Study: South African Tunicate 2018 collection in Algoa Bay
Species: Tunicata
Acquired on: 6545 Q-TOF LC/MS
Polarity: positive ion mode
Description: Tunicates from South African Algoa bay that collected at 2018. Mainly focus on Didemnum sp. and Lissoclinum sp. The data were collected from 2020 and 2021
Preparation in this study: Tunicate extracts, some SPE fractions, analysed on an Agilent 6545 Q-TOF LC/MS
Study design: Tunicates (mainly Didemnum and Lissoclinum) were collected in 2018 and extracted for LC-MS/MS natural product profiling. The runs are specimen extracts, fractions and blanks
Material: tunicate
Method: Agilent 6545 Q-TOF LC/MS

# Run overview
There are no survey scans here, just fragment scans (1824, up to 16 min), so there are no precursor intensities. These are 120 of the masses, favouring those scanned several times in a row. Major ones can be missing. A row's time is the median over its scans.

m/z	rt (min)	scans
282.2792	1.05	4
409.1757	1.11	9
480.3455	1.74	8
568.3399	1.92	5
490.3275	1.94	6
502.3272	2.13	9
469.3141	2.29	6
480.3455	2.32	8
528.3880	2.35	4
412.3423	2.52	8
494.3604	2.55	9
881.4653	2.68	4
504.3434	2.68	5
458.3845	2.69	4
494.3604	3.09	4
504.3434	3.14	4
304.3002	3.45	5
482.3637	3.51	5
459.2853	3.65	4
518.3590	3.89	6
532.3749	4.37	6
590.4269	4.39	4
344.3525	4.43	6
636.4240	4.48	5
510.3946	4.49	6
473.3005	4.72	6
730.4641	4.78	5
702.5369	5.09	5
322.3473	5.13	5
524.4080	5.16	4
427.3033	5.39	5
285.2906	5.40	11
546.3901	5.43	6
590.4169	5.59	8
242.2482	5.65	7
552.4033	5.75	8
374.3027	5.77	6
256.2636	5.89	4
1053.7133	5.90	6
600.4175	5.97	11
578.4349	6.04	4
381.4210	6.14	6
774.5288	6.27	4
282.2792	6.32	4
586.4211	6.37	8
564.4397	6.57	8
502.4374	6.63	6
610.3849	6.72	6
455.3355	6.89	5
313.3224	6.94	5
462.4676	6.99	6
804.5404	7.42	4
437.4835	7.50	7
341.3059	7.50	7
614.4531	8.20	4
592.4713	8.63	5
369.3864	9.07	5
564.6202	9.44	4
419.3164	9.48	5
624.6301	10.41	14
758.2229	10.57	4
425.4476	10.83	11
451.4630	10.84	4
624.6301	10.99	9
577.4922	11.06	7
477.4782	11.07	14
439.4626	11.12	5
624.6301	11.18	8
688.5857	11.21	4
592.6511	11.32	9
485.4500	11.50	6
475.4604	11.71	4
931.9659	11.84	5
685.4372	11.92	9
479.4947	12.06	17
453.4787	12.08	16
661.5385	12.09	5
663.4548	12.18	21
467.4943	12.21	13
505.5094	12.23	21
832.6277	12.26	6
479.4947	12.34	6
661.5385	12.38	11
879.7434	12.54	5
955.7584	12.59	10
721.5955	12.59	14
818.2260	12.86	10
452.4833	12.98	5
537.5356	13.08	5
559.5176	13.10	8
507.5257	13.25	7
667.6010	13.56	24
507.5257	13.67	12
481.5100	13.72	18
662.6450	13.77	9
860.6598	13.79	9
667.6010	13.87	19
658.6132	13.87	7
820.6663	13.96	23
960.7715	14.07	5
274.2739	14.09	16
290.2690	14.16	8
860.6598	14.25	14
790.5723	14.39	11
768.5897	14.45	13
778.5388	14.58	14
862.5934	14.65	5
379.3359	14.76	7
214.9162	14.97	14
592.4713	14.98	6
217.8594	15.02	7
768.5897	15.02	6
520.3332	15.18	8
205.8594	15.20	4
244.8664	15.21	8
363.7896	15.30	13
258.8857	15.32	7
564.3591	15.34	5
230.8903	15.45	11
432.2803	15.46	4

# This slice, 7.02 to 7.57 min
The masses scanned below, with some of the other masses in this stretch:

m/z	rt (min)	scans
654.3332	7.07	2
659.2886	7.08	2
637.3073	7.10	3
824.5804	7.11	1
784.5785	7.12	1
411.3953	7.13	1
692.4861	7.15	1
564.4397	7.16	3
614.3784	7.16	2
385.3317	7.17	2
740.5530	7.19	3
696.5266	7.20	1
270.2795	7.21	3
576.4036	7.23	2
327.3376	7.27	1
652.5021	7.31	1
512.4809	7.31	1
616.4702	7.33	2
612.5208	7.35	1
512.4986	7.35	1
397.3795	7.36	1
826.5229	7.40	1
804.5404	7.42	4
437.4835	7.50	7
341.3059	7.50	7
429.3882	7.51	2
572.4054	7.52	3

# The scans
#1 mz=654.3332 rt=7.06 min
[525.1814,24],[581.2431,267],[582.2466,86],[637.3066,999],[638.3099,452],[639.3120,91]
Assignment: Likely formula C33H50O8P2 ([M+NH4]+, ion C33H54NO8P2+). A better scan would help confirm this. Confidence 0.70.
Assigned peaks:
637.3066 C33H51O8P2+
581.2431 C29H43O8P2+
Chance of each structure for C33H50O8P2 [M+NH4]+:
CC(C)(C)c1ccc(OP2(=O)OCC3(CO2)COP(=O)(Oc2ccc(C(C)(C)C)cc2C(C)(C)C)OC3)c(C(C)(C)C)c1: 29%
not listed: 71%

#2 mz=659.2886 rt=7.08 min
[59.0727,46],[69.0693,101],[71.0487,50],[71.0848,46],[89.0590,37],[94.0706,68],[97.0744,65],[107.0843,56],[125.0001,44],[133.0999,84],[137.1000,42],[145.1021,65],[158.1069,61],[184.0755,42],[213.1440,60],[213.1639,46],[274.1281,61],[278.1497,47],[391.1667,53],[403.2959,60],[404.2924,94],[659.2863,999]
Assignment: Elutes with scan 1, and the two masses fit one molecule, C33H50O8P2, as [M+NH4]+ there and [M+Na]+ here. From this scan alone: Low-mass fragments fit 89.0590 C4H9O2+, 71.0848 C5H11+, 69.0693 C5H9+.

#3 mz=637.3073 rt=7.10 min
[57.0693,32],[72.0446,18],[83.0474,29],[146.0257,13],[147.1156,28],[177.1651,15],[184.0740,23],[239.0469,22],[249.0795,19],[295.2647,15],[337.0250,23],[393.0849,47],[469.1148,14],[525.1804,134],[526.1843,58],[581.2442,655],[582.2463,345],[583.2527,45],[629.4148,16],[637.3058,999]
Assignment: Comes out with scan 1, and together they fit one molecule, C33H50O8P2, as [M+NH4]+ there and [M+H]+ here. The ion is then C33H51O8P2+.
Assigned peaks:
637.3058 C33H51O8P2+ precursor
581.2442 C29H43O8P2+
525.1804 C25H35O8P2+
393.0849 C15H23O8P2+
57.0693 C4H9+
Chance of each structure for C33H50O8P2 [M+H]+:
CC(C)(C)c1ccc(OP2(=O)OCC3(CO2)COP(=O)(Oc2ccc(C(C)(C)C)cc2C(C)(C)C)OC3)c(C(C)(C)C)c1: 35%
not listed: 65%

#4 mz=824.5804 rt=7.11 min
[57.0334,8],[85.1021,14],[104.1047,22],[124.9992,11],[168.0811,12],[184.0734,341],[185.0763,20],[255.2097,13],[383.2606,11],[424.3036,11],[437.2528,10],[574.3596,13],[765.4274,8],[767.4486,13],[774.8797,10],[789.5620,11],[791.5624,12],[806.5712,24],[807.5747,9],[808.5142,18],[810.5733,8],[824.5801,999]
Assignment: A weak lead: PC 38:5;O, C46H82NO9P, [M+H]+. Confidence 0.67.
Assigned peaks:
824.5801 C46H83NO9P+ precursor
806.5712 C46H81NO8P+
85.1021 C6H13+

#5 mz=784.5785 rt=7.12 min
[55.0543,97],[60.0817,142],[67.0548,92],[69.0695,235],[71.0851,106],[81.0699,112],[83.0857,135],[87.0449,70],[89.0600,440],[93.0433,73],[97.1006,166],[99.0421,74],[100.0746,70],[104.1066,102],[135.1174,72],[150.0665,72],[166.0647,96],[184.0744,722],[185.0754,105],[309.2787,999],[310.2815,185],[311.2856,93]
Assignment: Low-mass fragments fit 135.1174 C10H15+, 104.1066 C5H14NO+, 97.1006 C7H13+, 89.0600 C4H9O2+, 83.0857 C6H11+, 81.0699 C6H9+, 71.0851 C5H11+, 69.0695 C5H9+, 67.0548 C5H7+, 55.0543 C4H7+.

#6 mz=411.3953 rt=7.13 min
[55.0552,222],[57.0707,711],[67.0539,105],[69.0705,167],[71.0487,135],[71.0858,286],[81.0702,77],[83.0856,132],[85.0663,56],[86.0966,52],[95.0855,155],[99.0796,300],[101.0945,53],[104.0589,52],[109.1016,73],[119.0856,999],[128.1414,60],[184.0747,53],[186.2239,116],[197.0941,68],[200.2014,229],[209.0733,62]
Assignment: Tentative composition C25H51N2O2+. Confidence 0.51.
Assigned peaks:
200.2014 C12H26NO+
119.0856 C9H11+
109.1016 C8H13+
99.0796 C6H11O+
95.0855 C7H11+
86.0966 C5H12N+
83.0856 C6H11+
81.0702 C6H9+
71.0858 C5H11+
71.0487 C4H7O+
69.0705 C5H9+
67.0539 C5H7+
57.0707 C4H9+

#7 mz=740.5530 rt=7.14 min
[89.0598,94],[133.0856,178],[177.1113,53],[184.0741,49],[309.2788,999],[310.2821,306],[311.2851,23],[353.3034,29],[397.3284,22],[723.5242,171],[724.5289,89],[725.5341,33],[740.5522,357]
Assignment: Likely formula C38H74O12 ([M+NH4]+, ion C38H78NO12+). Confidence 0.95. Class: Fatty Acyls.
Assigned peaks:
740.5522 C38H78NO12+ precursor
723.5242 C38H75O12+
309.2788 C20H37O2+
177.1113 C8H17O4+
133.0856 C6H13O3+
89.0598 C4H9O2+
Chance of each structure for C38H74O12 [M+NH4]+:
CCCCCCCCC=CCCCCCCCC(=O)OCCOCCOCCOCCOCCOCCOCCOCCOCCOCCO (in silico): 22%
not listed: 78%

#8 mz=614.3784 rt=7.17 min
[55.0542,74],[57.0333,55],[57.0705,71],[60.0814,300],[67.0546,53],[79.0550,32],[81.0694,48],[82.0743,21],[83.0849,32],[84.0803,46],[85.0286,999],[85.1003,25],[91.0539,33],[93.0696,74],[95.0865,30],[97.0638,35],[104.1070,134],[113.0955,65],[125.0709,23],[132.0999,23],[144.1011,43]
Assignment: Low-mass fragments fit 104.1070 C5H14NO+, 93.0696 C7H9+, 85.0286 C4H5O2+, 67.0546 C5H7+, 60.0814 C3H10N+, 57.0705 C4H9+, 57.0333 C3H5O+, 55.0542 C4H7+.

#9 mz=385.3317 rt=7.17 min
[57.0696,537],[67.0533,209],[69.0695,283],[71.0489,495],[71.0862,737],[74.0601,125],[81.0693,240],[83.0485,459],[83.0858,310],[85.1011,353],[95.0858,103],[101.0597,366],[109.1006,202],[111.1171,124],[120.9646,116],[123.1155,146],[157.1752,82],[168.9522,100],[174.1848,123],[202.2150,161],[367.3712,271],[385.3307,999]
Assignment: Likely formula C23H44O4 ([M+H]+, ion C23H45O4+). Confidence 0.81.
Assigned peaks:
385.3307 C23H45O4+ precursor
111.1171 C8H15+
109.1006 C8H13+
101.0597 C5H9O2+
95.0858 C7H11+
85.1011 C6H13+
83.0858 C6H11+
83.0485 C5H7O+
81.0693 C6H9+
71.0862 C5H11+
71.0489 C4H7O+
69.0695 C5H9+
67.0533 C5H7+
57.0696 C4H9+
Chance of each structure for C23H46O5 [M+H-H2O]+:
[2-hydroxy-3-(2-hydroxyethoxy)propyl] octadecanoate, CCCCCCCCCCCCCCCCCC(=O)OCC(O)COCCO: 7%
[3-hydroxy-2,2-bis(hydroxymethyl)propyl] octadecanoate, CCCCCCCCCCCCCCCCCC(=O)OCC(CO)(CO)CO: 3%
not listed: 90%

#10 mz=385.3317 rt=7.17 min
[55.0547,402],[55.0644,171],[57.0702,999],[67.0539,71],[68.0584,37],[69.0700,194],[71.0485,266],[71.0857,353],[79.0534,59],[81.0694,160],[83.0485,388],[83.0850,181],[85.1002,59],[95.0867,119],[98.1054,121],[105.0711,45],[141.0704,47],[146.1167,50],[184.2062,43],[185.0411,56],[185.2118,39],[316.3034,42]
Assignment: Composition C23H45O4+; not identified further. Confidence 1.00. Class: Fatty Acyls.
Assigned peaks:
85.1002 C6H13+
83.0850 C6H11+
83.0485 C5H7O+
81.0694 C6H9+
79.0534 C6H7+
71.0857 C5H11+
71.0485 C4H7O+
69.0700 C5H9+
67.0539 C5H7+
57.0702 C4H9+
55.0547 C4H7+

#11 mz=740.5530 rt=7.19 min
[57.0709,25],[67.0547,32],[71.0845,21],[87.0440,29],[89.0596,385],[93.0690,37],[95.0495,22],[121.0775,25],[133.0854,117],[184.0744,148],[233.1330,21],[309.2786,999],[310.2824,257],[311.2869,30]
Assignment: Likely formula C38H74O12 ([M+NH4]+, ion C38H78NO12+). Confidence 0.95. Class: Fatty Acyls.
Assigned peaks:
309.2786 C20H37O2+
133.0854 C6H13O3+
89.0596 C4H9O2+
Chance of each structure for C38H74O12 [M+NH4]+:
CCCCCCCCC=CCCCCCCCC(=O)OCCOCCOCCOCCOCCOCCOCCOCCOCCOCCO (in silico): 22%
not listed: 78%

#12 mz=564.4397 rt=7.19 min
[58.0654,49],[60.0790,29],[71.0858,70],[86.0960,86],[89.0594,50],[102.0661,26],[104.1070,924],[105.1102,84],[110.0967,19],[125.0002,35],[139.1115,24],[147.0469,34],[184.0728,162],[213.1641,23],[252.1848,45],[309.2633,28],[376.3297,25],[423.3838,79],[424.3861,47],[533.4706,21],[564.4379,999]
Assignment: Likely formula C30H62NO6P ([M+H]+, ion C30H63NO6P+). Confidence 0.89. Class: Glycerophospholipids.
Assigned peaks:
564.4379 C30H63NO6P+ precursor
423.3838 C27H51O3+
104.1070 C5H14NO+
86.0960 C5H12N+
71.0858 C5H11+
58.0654 C3H8N+

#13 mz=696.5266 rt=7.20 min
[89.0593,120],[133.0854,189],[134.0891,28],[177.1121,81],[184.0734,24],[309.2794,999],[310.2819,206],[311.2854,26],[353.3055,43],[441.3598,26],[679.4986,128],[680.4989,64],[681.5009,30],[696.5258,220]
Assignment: Tentatively CCCCCCCCC=CCCCCCCCC(=O)OCCOCCOCCOCCOCCOCCOCCOCCOCCO or a related isomer (C36H70O11, [M+NH4]+). Confidence 0.62. Class: Fatty Acyls.
Assigned peaks:
696.5258 C36H74NO11+ precursor
679.4986 C36H71O11+
353.3055 C22H41O3+
309.2794 C20H37O2+
177.1121 C8H17O4+
133.0854 C6H13O3+
89.0593 C4H9O2+

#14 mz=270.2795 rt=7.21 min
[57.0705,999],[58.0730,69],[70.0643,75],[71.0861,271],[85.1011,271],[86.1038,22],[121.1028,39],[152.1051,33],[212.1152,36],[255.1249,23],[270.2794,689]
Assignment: Composition C17H36NO+; not identified further. Confidence 1.00.
Assigned peaks:
270.2794 C17H36NO+ precursor
85.1011 C6H13+
71.0861 C5H11+
70.0643 C4H8N+
57.0705 C4H9+

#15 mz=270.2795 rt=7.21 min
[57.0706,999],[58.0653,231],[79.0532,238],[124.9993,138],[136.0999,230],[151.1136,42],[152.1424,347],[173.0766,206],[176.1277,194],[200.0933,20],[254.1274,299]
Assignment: Composition C17H36NO+; not identified further. Confidence 0.92.
Assigned peaks:
79.0532 C6H7+
58.0653 C3H8N+
57.0706 C4H9+
Chance of each structure for C17H35NO [M+H]+:
Capsi-amide, CC(=O)NCCCCCCCCCCCCC(C)C: 20%
not listed: 80%

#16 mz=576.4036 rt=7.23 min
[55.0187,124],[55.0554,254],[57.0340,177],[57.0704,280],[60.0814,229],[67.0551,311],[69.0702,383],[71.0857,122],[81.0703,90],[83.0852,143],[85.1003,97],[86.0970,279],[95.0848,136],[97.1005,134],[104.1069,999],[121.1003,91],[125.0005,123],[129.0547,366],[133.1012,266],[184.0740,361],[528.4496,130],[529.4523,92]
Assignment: Fragments are those of a lysophosphatidylcholine. Mass fits LPC 22:2, C30H58NO7P, as [M+H]+.
Assigned peaks:
133.1012 C10H13+
129.0547 C6H9O3+
125.0005 C2H6O4P+
121.1003 C9H13+
104.1069 C5H14NO+
97.1005 C7H13+
95.0848 C7H11+
86.0970 C5H12N+
85.1003 C6H13+
83.0852 C6H11+
81.0703 C6H9+
71.0857 C5H11+
69.0702 C5H9+
67.0551 C5H7+
60.0814 C3H10N+
57.0704 C4H9+
57.0340 C3H5O+
55.0187 C3H3O+

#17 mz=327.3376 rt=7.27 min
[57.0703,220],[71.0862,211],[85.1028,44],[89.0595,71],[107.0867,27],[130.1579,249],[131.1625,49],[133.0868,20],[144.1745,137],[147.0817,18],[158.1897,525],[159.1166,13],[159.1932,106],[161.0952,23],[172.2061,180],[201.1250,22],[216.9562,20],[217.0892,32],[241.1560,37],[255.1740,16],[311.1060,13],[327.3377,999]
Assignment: Likely formula C20H42N2O ([M+H]+, ion C20H43N2O+). Confidence 0.91. Class: Organic carbonic acids and derivatives. A better scan would help confirm this.
Assigned peaks:
327.3377 C20H43N2O+ precursor
172.2061 C11H26N+
158.1897 C10H24N+
144.1745 C9H22N+
71.0862 C5H11+
57.0703 C4H9+
Chance of each structure for C20H42N2O [M+H]+:
1-dodecyl-3-heptylurea, CCCCCCCCCCCCNC(=O)NCCCCCCC: 45%
not listed: 55%

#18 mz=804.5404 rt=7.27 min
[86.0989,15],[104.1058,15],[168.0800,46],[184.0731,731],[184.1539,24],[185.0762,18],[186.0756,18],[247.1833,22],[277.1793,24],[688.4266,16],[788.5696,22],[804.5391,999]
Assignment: Tentative composition C42H79NO11P+. Another ion of the same compound would help confirm this. Confidence 0.54.
Assigned peaks:
804.5391 C42H79NO11P+ precursor
168.0800 C12H10N+

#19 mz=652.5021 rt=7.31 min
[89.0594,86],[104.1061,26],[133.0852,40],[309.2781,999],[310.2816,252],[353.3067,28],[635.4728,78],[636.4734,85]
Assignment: Tentatively CCCCCCCCC=CCCCCCCCC(=O)OCCOCCOCCOCCOCCOCCOCCOCCO or a related isomer (C34H66O10, [M+NH4]+). Confidence 0.60. Class: Fatty Acyls.
Assigned peaks:
635.4728 C34H67O10+
309.2781 C20H37O2+

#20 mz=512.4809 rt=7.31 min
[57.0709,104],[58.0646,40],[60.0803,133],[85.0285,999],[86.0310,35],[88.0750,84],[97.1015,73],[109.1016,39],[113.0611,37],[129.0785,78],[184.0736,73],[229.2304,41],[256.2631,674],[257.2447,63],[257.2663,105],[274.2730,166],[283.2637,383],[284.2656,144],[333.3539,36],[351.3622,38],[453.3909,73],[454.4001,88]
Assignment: Low-mass fragments fit 97.1015 C7H13+, 88.0750 C4H10NO+, 85.0285 C4H5O2+, 60.0803 C3H10N+.

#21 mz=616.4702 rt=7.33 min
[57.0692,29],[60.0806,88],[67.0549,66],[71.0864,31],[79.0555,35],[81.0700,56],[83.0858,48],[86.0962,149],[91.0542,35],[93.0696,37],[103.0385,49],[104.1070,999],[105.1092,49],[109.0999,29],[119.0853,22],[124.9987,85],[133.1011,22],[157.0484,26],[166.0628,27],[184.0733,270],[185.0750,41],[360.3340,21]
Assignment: A weak lead: LPC 26:1, C34H68NO7P, [M+H-H2O]+. Confidence 0.58.
Assigned peaks:
104.1070 C5H14NO+
103.0385 C4H7O3+
86.0962 C5H12N+
83.0858 C6H11+
81.0700 C6H9+
67.0549 C5H7+
60.0806 C3H10N+

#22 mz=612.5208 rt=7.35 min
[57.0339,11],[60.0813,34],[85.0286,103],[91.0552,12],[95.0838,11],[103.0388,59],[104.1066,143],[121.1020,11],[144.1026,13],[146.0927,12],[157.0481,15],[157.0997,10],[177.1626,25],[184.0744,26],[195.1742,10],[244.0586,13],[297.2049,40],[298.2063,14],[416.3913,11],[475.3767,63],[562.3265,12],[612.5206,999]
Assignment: Low-mass fragments fit 104.1066 C5H14NO+, 103.0388 C4H7O3+, 85.0286 C4H5O2+, 60.0813 C3H10N+, 57.0339 C3H5O+.

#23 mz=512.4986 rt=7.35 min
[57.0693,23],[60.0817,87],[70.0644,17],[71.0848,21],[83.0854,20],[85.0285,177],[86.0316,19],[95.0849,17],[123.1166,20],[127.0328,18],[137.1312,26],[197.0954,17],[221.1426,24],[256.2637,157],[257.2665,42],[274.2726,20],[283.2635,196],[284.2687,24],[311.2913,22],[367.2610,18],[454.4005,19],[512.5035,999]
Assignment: Low-mass fragments fit 123.1166 C9H15+, 95.0849 C7H11+, 85.0285 C4H5O2+, 83.0854 C6H11+, 71.0848 C5H11+, 57.0693 C4H9+.

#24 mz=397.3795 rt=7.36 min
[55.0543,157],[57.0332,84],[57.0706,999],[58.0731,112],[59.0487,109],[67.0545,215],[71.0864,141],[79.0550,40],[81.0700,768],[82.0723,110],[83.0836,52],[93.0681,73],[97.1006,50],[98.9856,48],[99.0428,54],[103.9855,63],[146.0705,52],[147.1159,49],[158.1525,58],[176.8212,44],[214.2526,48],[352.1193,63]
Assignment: Tentative composition C24H49N2O2+. Confidence 0.51.
Assigned peaks:
214.2526 C14H32N+
147.1159 C11H15+
97.1006 C7H13+
81.0700 C6H9+
71.0864 C5H11+
67.0545 C5H7+
59.0487 C3H7O+
57.0706 C4H9+
57.0332 C3H5O+
55.0543 C4H7+

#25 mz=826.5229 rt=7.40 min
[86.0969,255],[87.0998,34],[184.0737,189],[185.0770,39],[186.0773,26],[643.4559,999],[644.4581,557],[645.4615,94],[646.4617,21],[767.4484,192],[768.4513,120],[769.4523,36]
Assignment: Likely formula C42H78NO11P ([M+Na]+, ion C42H78NNaO11P+). Confidence 0.85. Class: Glycerophospholipids.
Assigned peaks:
768.4513 C39H70NaO11P+•
767.4484 C39H69NaO11P+
86.0969 C5H12N+
Chance of each structure for C42H78NO11P [M+Na]+:
CCCCCCCCCCCCCCCC(=O)OCC(COP(=O)([O-])OCC[N+](C)(C)C)OC(=O)CC=CCC1C(O)CC(O)C1C=CC(O)CCCCC: 15%
CCCCCCCCCCCCCCCC(=O)OC(COC(=O)CC=CCC1C(O)CC(O)C1C=CC(O)CCCCC)COP(=O)([O-])OCC[N+](C)(C)C: 5%
not listed: 80%

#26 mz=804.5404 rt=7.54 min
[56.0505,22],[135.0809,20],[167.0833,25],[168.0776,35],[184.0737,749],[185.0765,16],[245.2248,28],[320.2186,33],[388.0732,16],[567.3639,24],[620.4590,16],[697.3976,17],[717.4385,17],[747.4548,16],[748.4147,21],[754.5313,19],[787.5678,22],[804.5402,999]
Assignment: Appears at about the same time as scan 25, and together they fit one molecule, C42H78NO11P, as [M+Na]+ there and [M+H]+ here. So this ion is probably C42H79NO11P+.
Assigned peaks:
804.5402 C42H79NO11P+ precursor
168.0776 C5H15NO3P+

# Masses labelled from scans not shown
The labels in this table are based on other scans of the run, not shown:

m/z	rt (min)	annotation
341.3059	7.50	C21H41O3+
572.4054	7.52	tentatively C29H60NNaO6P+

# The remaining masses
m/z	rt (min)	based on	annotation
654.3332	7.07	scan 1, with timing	probably [M+NH4]+ of the molecule that gives 637.3073 (C33H50O8P2)
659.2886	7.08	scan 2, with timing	probably [M+Na]+ of the molecule that gives 637.3073 (C33H50O8P2)
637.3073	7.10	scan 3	probably C33H50O8P2 [M+H]+
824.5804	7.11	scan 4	tentatively PC 38:5;O, C46H82NO9P [M+H]+
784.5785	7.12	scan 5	unlabelled
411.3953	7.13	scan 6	tentatively C25H51N2O2+
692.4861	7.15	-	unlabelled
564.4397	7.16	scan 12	probably C30H62NO6P [M+H]+
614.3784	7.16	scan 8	unlabelled
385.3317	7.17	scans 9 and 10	probably C23H44O4 [M+H]+
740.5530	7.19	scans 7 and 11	probably C38H74O12 [M+NH4]+
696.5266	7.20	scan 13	tentatively CCCCCCCCC=CCCCCCCCC(=O)OCCOCCOCCOCCOCCOCCOCCOCCOCCO or an isomer, C36H70O11 [M+NH4]+, usually a lab contaminant
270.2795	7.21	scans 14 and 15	C17H36NO+
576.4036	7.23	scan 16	LPC 22:2, C30H58NO7P [M+H]+
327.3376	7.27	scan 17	probably C20H42N2O [M+H]+
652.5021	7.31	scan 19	tentatively CCCCCCCCC=CCCCCCCCC(=O)OCCOCCOCCOCCOCCOCCOCCOCCO or an isomer, C34H66O10 [M+NH4]+, usually a lab contaminant
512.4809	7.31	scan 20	unlabelled
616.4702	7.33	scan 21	tentatively LPC 26:1, C34H68NO7P [M+H-H2O]+
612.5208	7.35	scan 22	unlabelled
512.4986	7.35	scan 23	unlabelled
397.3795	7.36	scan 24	tentatively C24H49N2O2+
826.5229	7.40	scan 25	probably C42H78NO11P [M+Na]+
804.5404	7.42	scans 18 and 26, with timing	probably [M+H]+ of the molecule that gives 826.5229 (C42H78NO11P)
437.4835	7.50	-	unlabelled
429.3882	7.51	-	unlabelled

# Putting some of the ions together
- At 7.10 min, 3 masses probably come from one molecule, C33H50O8P2: 637.3073 [M+H]+, 659.2886 [M+Na]+ and 654.3332 [M+NH4]+.
- At 7.40 min, 2 masses probably come from one molecule, C42H78NO11P: 826.5229 [M+Na]+ and 804.5404 [M+H]+.